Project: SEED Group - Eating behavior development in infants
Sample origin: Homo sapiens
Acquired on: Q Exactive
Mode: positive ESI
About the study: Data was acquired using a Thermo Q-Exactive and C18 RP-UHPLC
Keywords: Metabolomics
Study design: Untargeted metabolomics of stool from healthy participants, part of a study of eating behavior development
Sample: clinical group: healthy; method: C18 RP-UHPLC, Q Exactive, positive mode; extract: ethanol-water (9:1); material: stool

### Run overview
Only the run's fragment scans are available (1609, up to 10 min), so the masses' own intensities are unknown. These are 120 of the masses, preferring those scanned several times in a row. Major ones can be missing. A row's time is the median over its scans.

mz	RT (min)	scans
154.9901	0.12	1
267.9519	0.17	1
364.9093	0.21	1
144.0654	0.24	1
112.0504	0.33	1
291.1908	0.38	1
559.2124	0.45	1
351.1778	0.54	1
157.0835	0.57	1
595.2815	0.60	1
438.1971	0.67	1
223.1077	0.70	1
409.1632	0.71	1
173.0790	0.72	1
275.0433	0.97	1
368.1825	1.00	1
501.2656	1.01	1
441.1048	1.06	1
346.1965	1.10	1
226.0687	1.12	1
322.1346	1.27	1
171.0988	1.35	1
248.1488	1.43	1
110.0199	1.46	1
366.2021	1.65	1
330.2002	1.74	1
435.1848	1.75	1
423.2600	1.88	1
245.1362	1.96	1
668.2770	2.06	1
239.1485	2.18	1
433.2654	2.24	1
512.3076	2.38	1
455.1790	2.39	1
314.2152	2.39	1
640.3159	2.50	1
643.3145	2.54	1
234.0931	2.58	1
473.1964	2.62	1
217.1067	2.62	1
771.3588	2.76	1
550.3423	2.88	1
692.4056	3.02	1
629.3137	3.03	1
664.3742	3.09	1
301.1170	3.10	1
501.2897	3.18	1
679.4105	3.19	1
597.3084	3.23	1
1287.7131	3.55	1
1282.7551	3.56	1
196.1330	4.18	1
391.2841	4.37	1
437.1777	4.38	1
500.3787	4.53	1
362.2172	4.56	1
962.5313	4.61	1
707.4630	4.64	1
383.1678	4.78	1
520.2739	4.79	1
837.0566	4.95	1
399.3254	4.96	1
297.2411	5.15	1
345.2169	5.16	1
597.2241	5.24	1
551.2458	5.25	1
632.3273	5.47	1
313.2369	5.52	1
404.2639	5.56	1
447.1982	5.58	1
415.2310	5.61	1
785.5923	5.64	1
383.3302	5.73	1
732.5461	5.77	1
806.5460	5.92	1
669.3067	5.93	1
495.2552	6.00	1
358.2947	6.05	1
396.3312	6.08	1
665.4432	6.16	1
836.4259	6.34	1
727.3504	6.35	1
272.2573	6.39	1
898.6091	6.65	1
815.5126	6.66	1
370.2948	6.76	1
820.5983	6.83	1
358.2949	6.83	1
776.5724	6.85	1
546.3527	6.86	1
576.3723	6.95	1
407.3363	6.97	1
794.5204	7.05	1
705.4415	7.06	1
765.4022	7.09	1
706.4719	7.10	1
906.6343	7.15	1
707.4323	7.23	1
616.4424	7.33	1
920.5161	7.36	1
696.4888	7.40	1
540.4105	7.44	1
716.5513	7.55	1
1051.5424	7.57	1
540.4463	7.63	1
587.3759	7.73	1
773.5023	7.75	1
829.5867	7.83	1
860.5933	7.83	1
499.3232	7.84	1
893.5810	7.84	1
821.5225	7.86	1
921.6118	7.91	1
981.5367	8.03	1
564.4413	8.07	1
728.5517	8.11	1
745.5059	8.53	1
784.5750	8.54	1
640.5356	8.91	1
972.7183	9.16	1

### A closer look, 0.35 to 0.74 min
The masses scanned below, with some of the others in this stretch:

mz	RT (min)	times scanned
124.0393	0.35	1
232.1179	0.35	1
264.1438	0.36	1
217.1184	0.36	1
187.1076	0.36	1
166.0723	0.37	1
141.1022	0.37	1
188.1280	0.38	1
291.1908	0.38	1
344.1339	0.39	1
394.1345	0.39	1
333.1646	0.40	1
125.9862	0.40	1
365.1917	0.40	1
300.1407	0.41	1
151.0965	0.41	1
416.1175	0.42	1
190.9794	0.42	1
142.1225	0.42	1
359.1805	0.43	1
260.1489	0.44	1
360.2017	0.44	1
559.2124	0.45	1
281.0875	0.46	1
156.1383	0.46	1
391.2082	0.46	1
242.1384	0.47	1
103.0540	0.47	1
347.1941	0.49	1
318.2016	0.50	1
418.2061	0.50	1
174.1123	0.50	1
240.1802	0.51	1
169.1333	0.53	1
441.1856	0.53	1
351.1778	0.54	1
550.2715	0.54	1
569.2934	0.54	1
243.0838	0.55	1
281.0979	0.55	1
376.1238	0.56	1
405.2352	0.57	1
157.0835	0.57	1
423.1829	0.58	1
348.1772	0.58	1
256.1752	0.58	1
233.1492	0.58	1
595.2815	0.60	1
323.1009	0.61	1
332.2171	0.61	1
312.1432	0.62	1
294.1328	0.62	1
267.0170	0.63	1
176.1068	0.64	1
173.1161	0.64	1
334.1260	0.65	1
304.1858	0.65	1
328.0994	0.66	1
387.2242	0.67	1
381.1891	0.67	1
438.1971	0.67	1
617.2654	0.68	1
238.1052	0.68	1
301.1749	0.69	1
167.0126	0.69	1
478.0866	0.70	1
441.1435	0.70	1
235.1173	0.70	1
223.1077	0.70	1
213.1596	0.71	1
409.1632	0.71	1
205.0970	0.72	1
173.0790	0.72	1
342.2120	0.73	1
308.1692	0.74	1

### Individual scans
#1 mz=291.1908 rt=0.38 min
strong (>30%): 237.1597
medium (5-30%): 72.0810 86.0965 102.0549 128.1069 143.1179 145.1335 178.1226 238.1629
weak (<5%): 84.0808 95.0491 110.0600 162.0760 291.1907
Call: C13H27N2O5+; most likely C13H26N2O5 as [M+H]+. No structure assigned. This scan alone may not settle the call. (p = 0.89).
Annotated peaks:
- 72.0810 = C4H10N+
- 86.0965 = C5H12N+
- 95.0491 = C6H7O+
- 102.0549 = C4H8NO2+
- 110.0600 = C6H8NO+
- 128.1069 = C7H14NO+
- 143.1179 = C7H15N2O+
- 145.1335 = C7H17N2O+
- 162.0760 = C6H12NO4+
- 178.1226 = C11H16NO+
- 237.1597 = C13H21N2O2+
- 291.1907 = C13H27N2O5+ precursor

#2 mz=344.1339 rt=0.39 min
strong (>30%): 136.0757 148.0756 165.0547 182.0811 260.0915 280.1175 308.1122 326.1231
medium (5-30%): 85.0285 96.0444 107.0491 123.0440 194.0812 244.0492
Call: Likely N-Fructosyl tyrosine, O=C(O)C(Cc1ccc(O)cc1)NCC1(O)OC(CO)C(O)C1O or a close isomer (C15H21NO8, [M+H]+). (p = 0.86).
Annotated peaks:
- 85.0285 = C4H5O2+
- 96.0444 = C5H6NO+
- 107.0491 = C7H7O+
- 123.0440 = C7H7O2+
- 136.0757 = C8H10NO+
- 148.0756 = C9H10NO+
- 165.0547 = C9H9O3+
- 182.0811 = C9H12NO3+
- 194.0812 = C10H12NO3+
- 260.0915 = C14H14NO4+
- 280.1175 = C14H18NO5+
- 308.1122 = C15H18NO6+
- 326.1231 = C15H20NO7+
Candidates for C15H21NO8 [M+H]+, with the chance of each:
- 26% N-Fructosyl tyrosine, O=C(O)C(Cc1ccc(O)cc1)NCC1(O)OC(CO)C(O)C1O
- 15% N-(1-deoxy-fructopyranos-1-yl)-tyrosine betaine, O=C(O)C(Cc1ccc(O)cc1)NCC1(O)OCC(O)C(O)C1O
- 3% O=C(O)C(Cc1ccc(O)cc1)NCC(=O)C(O)C(O)C(O)CO
- 56% not listed

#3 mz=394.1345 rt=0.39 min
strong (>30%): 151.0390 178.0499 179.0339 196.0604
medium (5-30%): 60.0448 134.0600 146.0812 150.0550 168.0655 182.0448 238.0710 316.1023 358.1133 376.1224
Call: Ion formula C15H24NO11+; adduct and structure open. (p = 1.00).
Annotated peaks:
- 60.0448 = C2H6NO+
- 134.0600 = C8H8NO+
- 146.0812 = C6H12NO3+
- 150.0550 = C8H8NO2+
- 151.0390 = C8H7O3+
- 168.0655 = C8H10NO3+
- 178.0499 = C9H8NO3+
- 179.0339 = C9H7O4+
- 182.0448 = C8H8NO4+
- 196.0604 = C9H10NO4+
- 316.1023 = C13H18NO8+
- 358.1133 = C15H20NO9+
- 376.1224 = C15H22NO10+

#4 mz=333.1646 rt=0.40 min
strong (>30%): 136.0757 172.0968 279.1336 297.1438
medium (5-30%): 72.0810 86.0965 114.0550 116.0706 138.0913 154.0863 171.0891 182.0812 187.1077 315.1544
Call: Ion formula C14H25N2O7+; adduct and structure open. This scan alone may not settle the call. (p = 0.94).
Annotated peaks:
- 72.0810 = C4H10N+
- 86.0965 = C5H12N+
- 114.0550 = C5H8NO2+
- 116.0706 = C5H10NO2+
- 136.0757 = C8H10NO+
- 138.0913 = C8H12NO+
- 154.0863 = C8H12NO2+
- 172.0968 = C8H14NO3+
- 182.0812 = C9H12NO3+
- 187.1077 = C8H15N2O3+
- 279.1336 = C14H19N2O4+
- 297.1438 = C14H21N2O5+
- 315.1544 = C14H23N2O6+

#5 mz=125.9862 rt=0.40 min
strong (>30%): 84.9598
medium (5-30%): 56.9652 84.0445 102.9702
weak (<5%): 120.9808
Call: Likely calcium adduct ion: CaC3H4NO2+. (p = 0.65)

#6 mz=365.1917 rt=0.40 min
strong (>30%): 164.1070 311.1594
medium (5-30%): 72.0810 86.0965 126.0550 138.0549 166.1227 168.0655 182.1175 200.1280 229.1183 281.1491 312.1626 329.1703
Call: Ion formula probably C15H29N2O8+. (p = 0.63).
Annotated peaks:
- 72.0810 = C4H10N+
- 86.0965 = C5H12N+
- 126.0550 = C6H8NO2+
- 138.0549 = C7H8NO2+
- 164.1070 = C10H14NO+
- 166.1227 = C10H16NO+
- 168.0655 = C8H10NO3+
- 182.1175 = C10H16NO2+
- 200.1280 = C10H18NO3+
- 229.1183 = C10H17N2O4+
- 281.1491 = C14H21N2O4+
- 311.1594 = C15H23N2O5+
- 329.1703 = C15H25N2O6+

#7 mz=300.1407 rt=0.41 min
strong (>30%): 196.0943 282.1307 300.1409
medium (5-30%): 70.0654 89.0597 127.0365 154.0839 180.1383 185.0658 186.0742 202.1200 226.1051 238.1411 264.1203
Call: Ion formula probably C12H23NNaO6+. This ion alone may not settle the call. (p = 0.77).
Annotated peaks:
- 70.0654 = C4H8N+
- 89.0597 = C4H9O2+
- 127.0365 = C4H8NaO3+
- 154.0839 = C6H13NNaO2+
- 180.1383 = C11H18NO+
- 186.0742 = C6H13NNaO4+
- 196.0943 = C8H15NNaO3+
- 226.1051 = C9H17NNaO4+
- 238.1411 = C11H21NNaO3+
- 282.1307 = C12H21NNaO5+
- 300.1409 = C12H23NNaO6+ precursor

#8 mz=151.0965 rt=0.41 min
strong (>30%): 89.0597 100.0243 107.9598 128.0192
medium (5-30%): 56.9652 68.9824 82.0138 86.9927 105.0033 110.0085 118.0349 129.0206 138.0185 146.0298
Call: Ion formula C6H15O4+; adduct and structure open. Some main peaks are unassigned, so the spectrum may be mixed.

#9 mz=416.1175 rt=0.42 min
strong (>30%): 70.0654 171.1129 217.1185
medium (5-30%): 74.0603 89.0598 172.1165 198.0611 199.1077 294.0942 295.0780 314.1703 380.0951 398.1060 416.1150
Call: Ion formula probably C15H23NNaO11+. This ion alone may not settle the call.

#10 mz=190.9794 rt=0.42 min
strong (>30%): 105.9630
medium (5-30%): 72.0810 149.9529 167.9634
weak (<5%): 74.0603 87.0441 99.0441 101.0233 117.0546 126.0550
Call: Likely inorganic or metal-containing ion. (p = 0.80)

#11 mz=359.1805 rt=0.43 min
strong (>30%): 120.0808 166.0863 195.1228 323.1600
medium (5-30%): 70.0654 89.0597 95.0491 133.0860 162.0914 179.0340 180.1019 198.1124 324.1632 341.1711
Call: C16H27N2O7+; most likely C16H26N2O7 as [M+H]+. No structure assigned. (p = 0.97).
Annotated peaks:
- 70.0654 = C4H8N+
- 89.0597 = C4H9O2+
- 95.0491 = C6H7O+
- 120.0808 = C8H10N+
- 162.0914 = C10H12NO+
- 166.0863 = C9H12NO2+
- 179.0340 = C9H7O4+
- 180.1019 = C10H14NO2+
- 195.1228 = C8H19O5+
- 198.1124 = C10H16NO3+
- 323.1600 = C16H23N2O5+
- 341.1711 = C16H25N2O6+

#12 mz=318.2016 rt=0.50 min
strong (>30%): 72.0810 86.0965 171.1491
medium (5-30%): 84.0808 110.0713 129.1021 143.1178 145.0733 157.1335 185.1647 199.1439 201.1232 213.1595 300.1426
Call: C14H28N3O5+; most likely C14H27N3O5 as [M+H]+. No structure assigned. (p = 0.95).
Annotated peaks:
- 72.0810 = C4H10N+
- 84.0808 = C5H10N+
- 86.0965 = C5H12N+
- 110.0713 = C5H8N3+
- 129.1021 = C6H13N2O+
- 143.1178 = C7H15N2O+
- 157.1335 = C8H17N2O+
- 171.1491 = C9H19N2O+
- 185.1647 = C10H21N2O+
- 199.1439 = C10H19N2O2+
- 201.1232 = C9H17N2O3+
- 213.1595 = C11H21N2O2+

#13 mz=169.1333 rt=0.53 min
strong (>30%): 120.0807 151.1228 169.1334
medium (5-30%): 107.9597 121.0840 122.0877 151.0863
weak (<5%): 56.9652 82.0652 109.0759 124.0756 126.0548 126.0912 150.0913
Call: Ion formula C9H17N2O+; adduct and structure open. (p = 0.99).
Annotated peaks:
- 82.0652 = C5H8N+
- 109.0759 = C6H9N2+
- 120.0807 = C8H10N+
- 124.0756 = C7H10NO+
- 126.0912 = C7H12NO+
- 151.1228 = C9H15N2+
- 169.1334 = C9H17N2O+ precursor

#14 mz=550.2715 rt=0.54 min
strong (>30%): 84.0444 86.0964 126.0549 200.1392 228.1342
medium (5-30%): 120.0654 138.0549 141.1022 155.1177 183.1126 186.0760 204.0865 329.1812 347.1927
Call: C22H40N5O11+; most likely C22H39N5O11 as [M+H]+. No structure assigned. (p = 0.99).
Annotated peaks:
- 84.0444 = C4H6NO+
- 86.0964 = C5H12N+
- 120.0654 = C4H10NO3+
- 126.0549 = C6H8NO2+
- 138.0549 = C7H8NO2+
- 141.1022 = C7H13N2O+
- 155.1177 = C8H15N2O+
- 183.1126 = C9H15N2O2+
- 186.0760 = C8H12NO4+
- 200.1392 = C9H18N3O2+
- 204.0865 = C8H14NO5+
- 228.1342 = C10H18N3O3+
- 347.1927 = C14H27N4O6+
Candidates for C22H39N5O11 [M+H]+, with the chance of each:
- 8% CCC(C)C(NC(=O)C(N)CC(=O)NC1OC(CO)C(O)C(O)C1NC(C)=O)C(=O)NC(C(=O)O)C(C)O (in silico)
- 3% CCC(C)C(NC(=O)C(N)CC(N)=O)C(=O)NC(C(=O)O)C(C)OC1OC(CO)C(O)C(O)C1NC(C)=O (in silico)
- 89% not listed

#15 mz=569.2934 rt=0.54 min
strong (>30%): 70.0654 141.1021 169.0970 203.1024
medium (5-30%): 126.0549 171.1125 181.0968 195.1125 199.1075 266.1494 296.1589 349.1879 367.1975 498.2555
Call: C25H41N6O9+; most likely C25H40N6O9 as [M+H]+. No structure assigned. (p = 0.99).
Annotated peaks:
- 70.0654 = C4H8N+
- 126.0549 = C6H8NO2+
- 141.1021 = C7H13N2O+
- 169.0970 = C8H13N2O2+
- 171.1125 = C8H15N2O2+
- 181.0968 = C9H13N2O2+
- 195.1125 = C10H15N2O2+
- 199.1075 = C9H15N2O3+
- 203.1024 = C8H15N2O4+
- 266.1494 = C13H20N3O3+
- 498.2555 = C22H36N5O8+
Candidates for C25H40N6O9 [M+H]+, with the chance of each:
- 17% CC(N)C(=O)N1CCCC1C(=O)N1CCCC1C(=O)NC(C(=O)N1CCCC1C(=O)NC(CO)C(=O)O)C(C)O (in silico)
- 83% not listed

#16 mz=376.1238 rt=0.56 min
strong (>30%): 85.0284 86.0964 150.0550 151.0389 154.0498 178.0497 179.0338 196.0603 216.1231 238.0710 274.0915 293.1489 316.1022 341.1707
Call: Ion formula C15H22NO10+; adduct and structure open. (p = 1.00).
Annotated peaks:
- 85.0284 = C4H5O2+
- 86.0964 = C5H12N+
- 150.0550 = C8H8NO2+
- 151.0389 = C8H7O3+
- 154.0498 = C7H8NO3+
- 178.0497 = C9H8NO3+
- 179.0338 = C9H7O4+
- 196.0603 = C9H10NO4+
- 216.1231 = C10H18NO4+
- 238.0710 = C11H12NO5+
- 274.0915 = C11H16NO7+
- 316.1022 = C13H18NO8+

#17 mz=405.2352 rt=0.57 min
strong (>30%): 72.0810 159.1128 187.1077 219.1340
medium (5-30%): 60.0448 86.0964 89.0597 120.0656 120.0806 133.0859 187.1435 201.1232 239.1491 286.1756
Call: C17H33N4O7+; most likely C17H32N4O7 as [M+H]+. No structure assigned. (p = 0.99). Likely class: Polypeptides.
Annotated peaks:
- 60.0448 = C2H6NO+
- 72.0810 = C4H10N+
- 86.0964 = C5H12N+
- 89.0597 = C4H9O2+
- 120.0656 = C4H10NO3+
- 120.0806 = C8H10N+
- 159.1128 = C7H15N2O2+
- 187.1077 = C8H15N2O3+
- 187.1435 = C9H19N2O2+
- 201.1232 = C9H17N2O3+
- 219.1340 = C9H19N2O4+
- 286.1756 = C13H24N3O4+

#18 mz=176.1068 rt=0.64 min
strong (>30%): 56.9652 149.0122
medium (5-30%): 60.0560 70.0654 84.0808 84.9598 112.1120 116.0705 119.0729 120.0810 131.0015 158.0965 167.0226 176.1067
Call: Ion formula probably C11H14NO+. Some main peaks are unassigned, so the spectrum may be mixed.

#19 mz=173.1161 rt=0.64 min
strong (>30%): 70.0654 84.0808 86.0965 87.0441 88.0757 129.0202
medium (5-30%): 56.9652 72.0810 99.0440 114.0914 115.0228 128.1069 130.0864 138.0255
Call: By mass alone: 130.0864 C6H12NO2+, 128.1069 C7H14NO+, 114.0914 C6H12NO+, 99.0440 C5H7O2+, 87.0441 C4H7O2+.

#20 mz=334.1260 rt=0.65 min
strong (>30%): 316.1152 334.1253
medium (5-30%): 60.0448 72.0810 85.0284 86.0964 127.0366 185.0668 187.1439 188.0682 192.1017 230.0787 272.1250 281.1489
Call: C15H21NNaO6+; most likely C15H21NO6 as [M+Na]+. No structure assigned. (p = 0.98).
Annotated peaks:
- 60.0448 = C2H6NO+
- 72.0810 = C4H10N+
- 85.0284 = C4H5O2+
- 86.0964 = C5H12N+
- 127.0366 = C4H8NaO3+
- 188.0682 = C9H11NNaO2+
- 192.1017 = C11H14NO2+
- 230.0787 = C11H13NNaO3+
- 272.1250 = C14H19NNaO3+
- 316.1152 = C15H19NNaO5+
- 334.1253 = C15H21NNaO6+ precursor

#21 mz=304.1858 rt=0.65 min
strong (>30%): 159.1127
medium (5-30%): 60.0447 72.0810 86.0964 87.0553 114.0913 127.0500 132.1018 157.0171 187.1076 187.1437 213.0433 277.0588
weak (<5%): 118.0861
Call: Tentatively Ser-Val-Val, CC(C)C(NC(=O)C(NC(=O)C(N)CO)C(C)C)C(=O)O or a related isomer (C13H25N3O5, [M+H]+). (p = 0.62).
Annotated peaks:
- 60.0447 = C2H6NO+
- 72.0810 = C4H10N+
- 86.0964 = C5H12N+
- 87.0553 = C3H7N2O+
- 114.0913 = C6H12NO+
- 118.0861 = C5H12NO2+
- 127.0500 = C5H7N2O2+
- 132.1018 = C6H14NO2+
- 159.1127 = C7H15N2O2+
- 187.1076 = C8H15N2O3+
- 187.1437 = C9H19N2O2+

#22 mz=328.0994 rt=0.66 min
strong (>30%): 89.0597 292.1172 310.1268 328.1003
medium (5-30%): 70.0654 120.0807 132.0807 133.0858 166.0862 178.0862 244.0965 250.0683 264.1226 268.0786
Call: C12H19NNaO8+; most likely C12H19NO8 as [M+Na]+. No structure assigned. (p = 0.89).
Annotated peaks:
- 70.0654 = C4H8N+
- 89.0597 = C4H9O2+
- 120.0807 = C8H10N+
- 132.0807 = C9H10N+
- 166.0862 = C9H12NO2+
- 178.0862 = C10H12NO2+
- 250.0683 = C10H13NNaO5+
- 268.0786 = C10H15NNaO6+
- 328.1003 = C12H19NNaO8+ precursor

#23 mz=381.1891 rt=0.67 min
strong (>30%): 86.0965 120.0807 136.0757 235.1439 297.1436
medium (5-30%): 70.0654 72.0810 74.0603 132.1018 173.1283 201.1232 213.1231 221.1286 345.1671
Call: Neutral losses: 2 H2O to 345.1671. By mass alone: 173.1283 C8H17N2O2+, 136.0757 C8H10NO+, 132.1018 C6H14NO2+, 120.0807 C8H10N+, 86.0965 C5H12N+, 74.0603 C3H8NO+, 72.0810 C4H10N+, 70.0654 C4H8N+. Often a marker: 136.0757 (tyrosine immonium), 120.0807 (phenylalanine immonium), 86.0965 (leucine or isoleucine immonium); isomers are possible.

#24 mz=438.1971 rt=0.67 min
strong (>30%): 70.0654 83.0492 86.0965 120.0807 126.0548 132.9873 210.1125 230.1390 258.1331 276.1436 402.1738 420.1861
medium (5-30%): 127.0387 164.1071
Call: Ion formula probably C18H32NO11+. (p = 0.82).
Annotated peaks:
- 70.0654 = C4H8N+
- 83.0492 = C5H7O+
- 86.0965 = C5H12N+
- 120.0807 = C8H10N+
- 126.0548 = C6H8NO2+
- 127.0387 = C6H7O3+
- 164.1071 = C10H14NO+
- 210.1125 = C11H16NO3+
- 230.1390 = C11H20NO4+
- 258.1331 = C12H20NO5+
- 276.1436 = C12H22NO6+
- 402.1738 = C18H28NO9+
- 420.1861 = C18H30NO10+

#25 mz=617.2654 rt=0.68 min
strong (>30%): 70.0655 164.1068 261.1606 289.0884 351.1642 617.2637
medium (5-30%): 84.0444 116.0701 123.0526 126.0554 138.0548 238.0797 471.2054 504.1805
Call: Ion formula probably C24H42N4NaO13+. This ion alone may not settle the call. (p = 0.60).
Annotated peaks:
- 70.0655 = C4H8N+
- 84.0444 = C4H6NO+
- 116.0701 = C5H10NO2+
- 123.0526 = C4H8N2NaO+
- 126.0554 = C6H8NO2+
- 138.0548 = C7H8NO2+
- 164.1068 = C10H14NO+
- 238.0797 = C8H13N3NaO4+
- 471.2054 = C18H32N4NaO9+
- 617.2637 = C24H42N4NaO13+ precursor

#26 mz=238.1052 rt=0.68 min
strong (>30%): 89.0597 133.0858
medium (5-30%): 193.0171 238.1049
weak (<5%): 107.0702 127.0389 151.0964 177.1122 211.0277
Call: C10H17NNaO4+; most likely C10H17NO4 as [M+Na]+. No structure assigned. This ion alone may not settle the call. (p = 0.75).
Annotated peaks:
- 89.0597 = C4H9O2+
- 127.0389 = C6H7O3+
- 238.1049 = C10H17NNaO4+ precursor

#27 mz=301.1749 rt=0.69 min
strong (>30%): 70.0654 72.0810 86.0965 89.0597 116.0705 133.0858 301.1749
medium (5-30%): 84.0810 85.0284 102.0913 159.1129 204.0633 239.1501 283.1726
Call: C14H25N2O5+; most likely C14H24N2O5 as [M+H]+. No structure assigned. This scan alone may not settle the call. (p = 0.84).
Annotated peaks:
- 70.0654 = C4H8N+
- 72.0810 = C4H10N+
- 84.0810 = C5H10N+
- 85.0284 = C4H5O2+
- 86.0965 = C5H12N+
- 89.0597 = C4H9O2+
- 102.0913 = C5H12NO+
- 116.0705 = C5H10NO2+
- 159.1129 = C7H15N2O2+
- 301.1749 = C14H25N2O5+ precursor

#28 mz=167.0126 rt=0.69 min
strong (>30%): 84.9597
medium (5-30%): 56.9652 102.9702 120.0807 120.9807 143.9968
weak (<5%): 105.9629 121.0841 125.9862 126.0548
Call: Likely calcium adduct ion: CaC5H7N2O2+. (p = 0.86)

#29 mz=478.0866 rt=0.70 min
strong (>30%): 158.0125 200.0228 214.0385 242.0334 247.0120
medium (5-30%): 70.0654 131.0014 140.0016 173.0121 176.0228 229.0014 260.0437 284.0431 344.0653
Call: By mass alone: 70.0654 C4H8N+. Often a marker: 70.0654 (proline immonium); isomers are possible.

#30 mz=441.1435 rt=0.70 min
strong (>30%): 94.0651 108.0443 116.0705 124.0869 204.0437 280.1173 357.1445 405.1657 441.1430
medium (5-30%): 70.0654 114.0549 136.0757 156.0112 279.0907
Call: Tentatively Cc1cc(C)nc(NS(=O)(=O)c2ccc(NC3OC(CO)C(O)C(O)C3O)cc2)n1 (C18H24N4O7S, [M+H]+). (p = 0.66).
Annotated peaks:
- 70.0654 = C4H8N+
- 94.0651 = C6H8N+
- 108.0443 = C6H6NO+
- 114.0549 = C5H8NO2+
- 116.0705 = C5H10NO2+
- 124.0869 = C6H10N3+
- 136.0757 = C8H10NO+
- 156.0112 = C6H6NO2S+
- 279.0907 = C12H15N4O2S+
- 280.1173 = C14H18NO5+
- 441.1430 = C18H25N4O7S+ precursor
Candidates for C18H24N4O7S [M+H]+, with the chance of each:
- 66% Cc1cc(C)nc(NS(=O)(=O)c2ccc(NC3OC(CO)C(O)C(O)C3O)cc2)n1
- 34% not listed

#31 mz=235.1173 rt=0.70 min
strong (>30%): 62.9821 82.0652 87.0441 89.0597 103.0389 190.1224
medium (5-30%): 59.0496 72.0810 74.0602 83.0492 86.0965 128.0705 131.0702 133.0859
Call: Neutral losses: C6H10O4 to 89.0597. By mass alone: 131.0702 C6H11O3+, 128.0705 C6H10NO2+, 103.0389 C4H7O3+, 89.0597 C4H9O2+, 87.0441 C4H7O2+, 86.0965 C5H12N+, 83.0492 C5H7O+, 82.0652 C5H8N+, 74.0602 C3H8NO+, 72.0810 C4H10N+, 59.0496 C3H7O+. Often a marker: 89.0597 (polyethylene glycol unit), 86.0965 (leucine or isoleucine immonium); isomers are possible.

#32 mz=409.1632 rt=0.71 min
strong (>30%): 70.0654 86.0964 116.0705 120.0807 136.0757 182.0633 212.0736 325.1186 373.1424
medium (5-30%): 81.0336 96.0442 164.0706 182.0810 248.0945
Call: Neutral losses: 2 H2O to 373.1424. Candidate ion formulas, none certain: C16H29N2O8S+ 0.78. The first would be C16H28N2O8S as [M+H]+. If C16H29N2O8S+: fragments: 373.1424 C16H25N2O6S+, 248.0945 C10H18NO4S+, 212.0736 C10H14NO2S+, 182.0810 C9H12NO3+, 182.0633 C9H12NOS+, 164.0706 C9H10NO2+, 136.0757 C8H10NO+, 120.0807 C8H10N+, 116.0705 C5H10NO2+, 96.0442 C5H6NO+, 86.0964 C5H12N+, 81.0336 C5H5O+, 70.0654 C4H8N+.

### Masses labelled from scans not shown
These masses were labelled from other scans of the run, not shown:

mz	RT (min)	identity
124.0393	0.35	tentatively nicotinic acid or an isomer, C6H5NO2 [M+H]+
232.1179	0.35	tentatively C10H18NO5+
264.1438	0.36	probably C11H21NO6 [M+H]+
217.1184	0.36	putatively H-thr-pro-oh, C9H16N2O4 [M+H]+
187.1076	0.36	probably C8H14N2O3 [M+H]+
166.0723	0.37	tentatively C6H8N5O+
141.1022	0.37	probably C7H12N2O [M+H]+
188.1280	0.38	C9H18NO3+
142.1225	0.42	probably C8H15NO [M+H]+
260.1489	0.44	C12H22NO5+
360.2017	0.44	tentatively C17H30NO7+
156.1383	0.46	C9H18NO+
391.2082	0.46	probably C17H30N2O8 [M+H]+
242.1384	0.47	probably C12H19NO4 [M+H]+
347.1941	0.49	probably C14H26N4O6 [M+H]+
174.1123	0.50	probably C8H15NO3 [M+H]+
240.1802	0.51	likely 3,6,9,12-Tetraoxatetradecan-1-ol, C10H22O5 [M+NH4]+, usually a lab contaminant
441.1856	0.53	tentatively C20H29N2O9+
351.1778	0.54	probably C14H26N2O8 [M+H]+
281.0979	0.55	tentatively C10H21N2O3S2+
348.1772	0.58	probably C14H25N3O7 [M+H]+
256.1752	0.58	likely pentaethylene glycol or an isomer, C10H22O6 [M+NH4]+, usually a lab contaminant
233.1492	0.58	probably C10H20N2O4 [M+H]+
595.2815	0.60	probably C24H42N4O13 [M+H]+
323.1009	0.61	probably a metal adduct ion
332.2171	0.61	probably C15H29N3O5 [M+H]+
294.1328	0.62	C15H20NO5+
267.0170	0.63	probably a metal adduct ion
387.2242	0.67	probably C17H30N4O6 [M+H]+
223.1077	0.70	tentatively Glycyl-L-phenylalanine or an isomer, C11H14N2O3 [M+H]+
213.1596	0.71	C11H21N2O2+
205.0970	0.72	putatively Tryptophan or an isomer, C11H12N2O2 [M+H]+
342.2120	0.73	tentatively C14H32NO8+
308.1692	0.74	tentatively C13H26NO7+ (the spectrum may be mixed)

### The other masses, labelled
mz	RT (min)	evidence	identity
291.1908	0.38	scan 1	probably C13H26N2O5 [M+H]+
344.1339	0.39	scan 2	likely N-Fructosyl tyrosine or an isomer, C15H21NO8 [M+H]+
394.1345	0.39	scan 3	C15H24NO11+
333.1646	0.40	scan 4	probably C14H25N2O7+
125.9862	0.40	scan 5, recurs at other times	probably a calcium adduct ion (perhaps background, or a peak's tail)
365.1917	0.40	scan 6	tentatively C15H29N2O8+
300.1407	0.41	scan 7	tentatively C12H23NNaO6+
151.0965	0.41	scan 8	probably C6H15O4+ (the spectrum may be mixed)
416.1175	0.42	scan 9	tentatively C15H23NNaO11+
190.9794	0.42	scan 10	probably an inorganic or metal-containing ion
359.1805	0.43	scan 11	probably C16H26N2O7 [M+H]+
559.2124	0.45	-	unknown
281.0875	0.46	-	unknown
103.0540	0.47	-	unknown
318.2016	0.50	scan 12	probably C14H27N3O5 [M+H]+
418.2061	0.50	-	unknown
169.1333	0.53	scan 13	C9H17N2O+
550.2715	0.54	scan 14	probably C22H39N5O11 [M+H]+
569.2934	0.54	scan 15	probably C25H40N6O9 [M+H]+
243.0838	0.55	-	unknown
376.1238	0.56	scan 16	C15H22NO10+
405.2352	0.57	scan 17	probably C17H32N4O7 [M+H]+
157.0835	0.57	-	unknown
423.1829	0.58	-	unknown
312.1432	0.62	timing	probably [M+H]+ of the molecule that gives 334.1260 (C15H21NO6)
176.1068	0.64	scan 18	tentatively C11H14NO+ (the spectrum may be mixed)
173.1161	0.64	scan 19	unknown
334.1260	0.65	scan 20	probably C15H21NO6 [M+Na]+
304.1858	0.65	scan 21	tentatively Ser-Val-Val or an isomer, C13H25N3O5 [M+H]+
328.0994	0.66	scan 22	probably C12H19NO8 [M+Na]+
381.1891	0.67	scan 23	unknown
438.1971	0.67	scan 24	tentatively C18H32NO11+
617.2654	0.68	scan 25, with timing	probably [M+Na]+ of the molecule that gives 595.2815 (C24H42N4O13)
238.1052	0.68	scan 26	probably C10H17NO4 [M+Na]+
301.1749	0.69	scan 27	probably C14H24N2O5 [M+H]+
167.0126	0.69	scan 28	probably a calcium adduct ion
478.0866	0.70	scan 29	unknown
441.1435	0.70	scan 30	tentatively Cc1cc(C)nc(NS(=O)(=O)c2ccc(NC3OC(CO)C(O)C(O)C3O)cc2)n1, C18H24N4O7S [M+H]+
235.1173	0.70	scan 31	unknown
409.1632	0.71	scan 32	unknown
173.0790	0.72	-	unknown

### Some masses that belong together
- At 0.60 min, 2 masses probably come from one molecule, C24H42N4O13: 595.2815 [M+H]+ and 617.2654 [M+Na]+.
- At 0.65 min, 2 masses probably come from one molecule, C15H21NO6: 334.1260 [M+Na]+ and 312.1432 [M+H]+.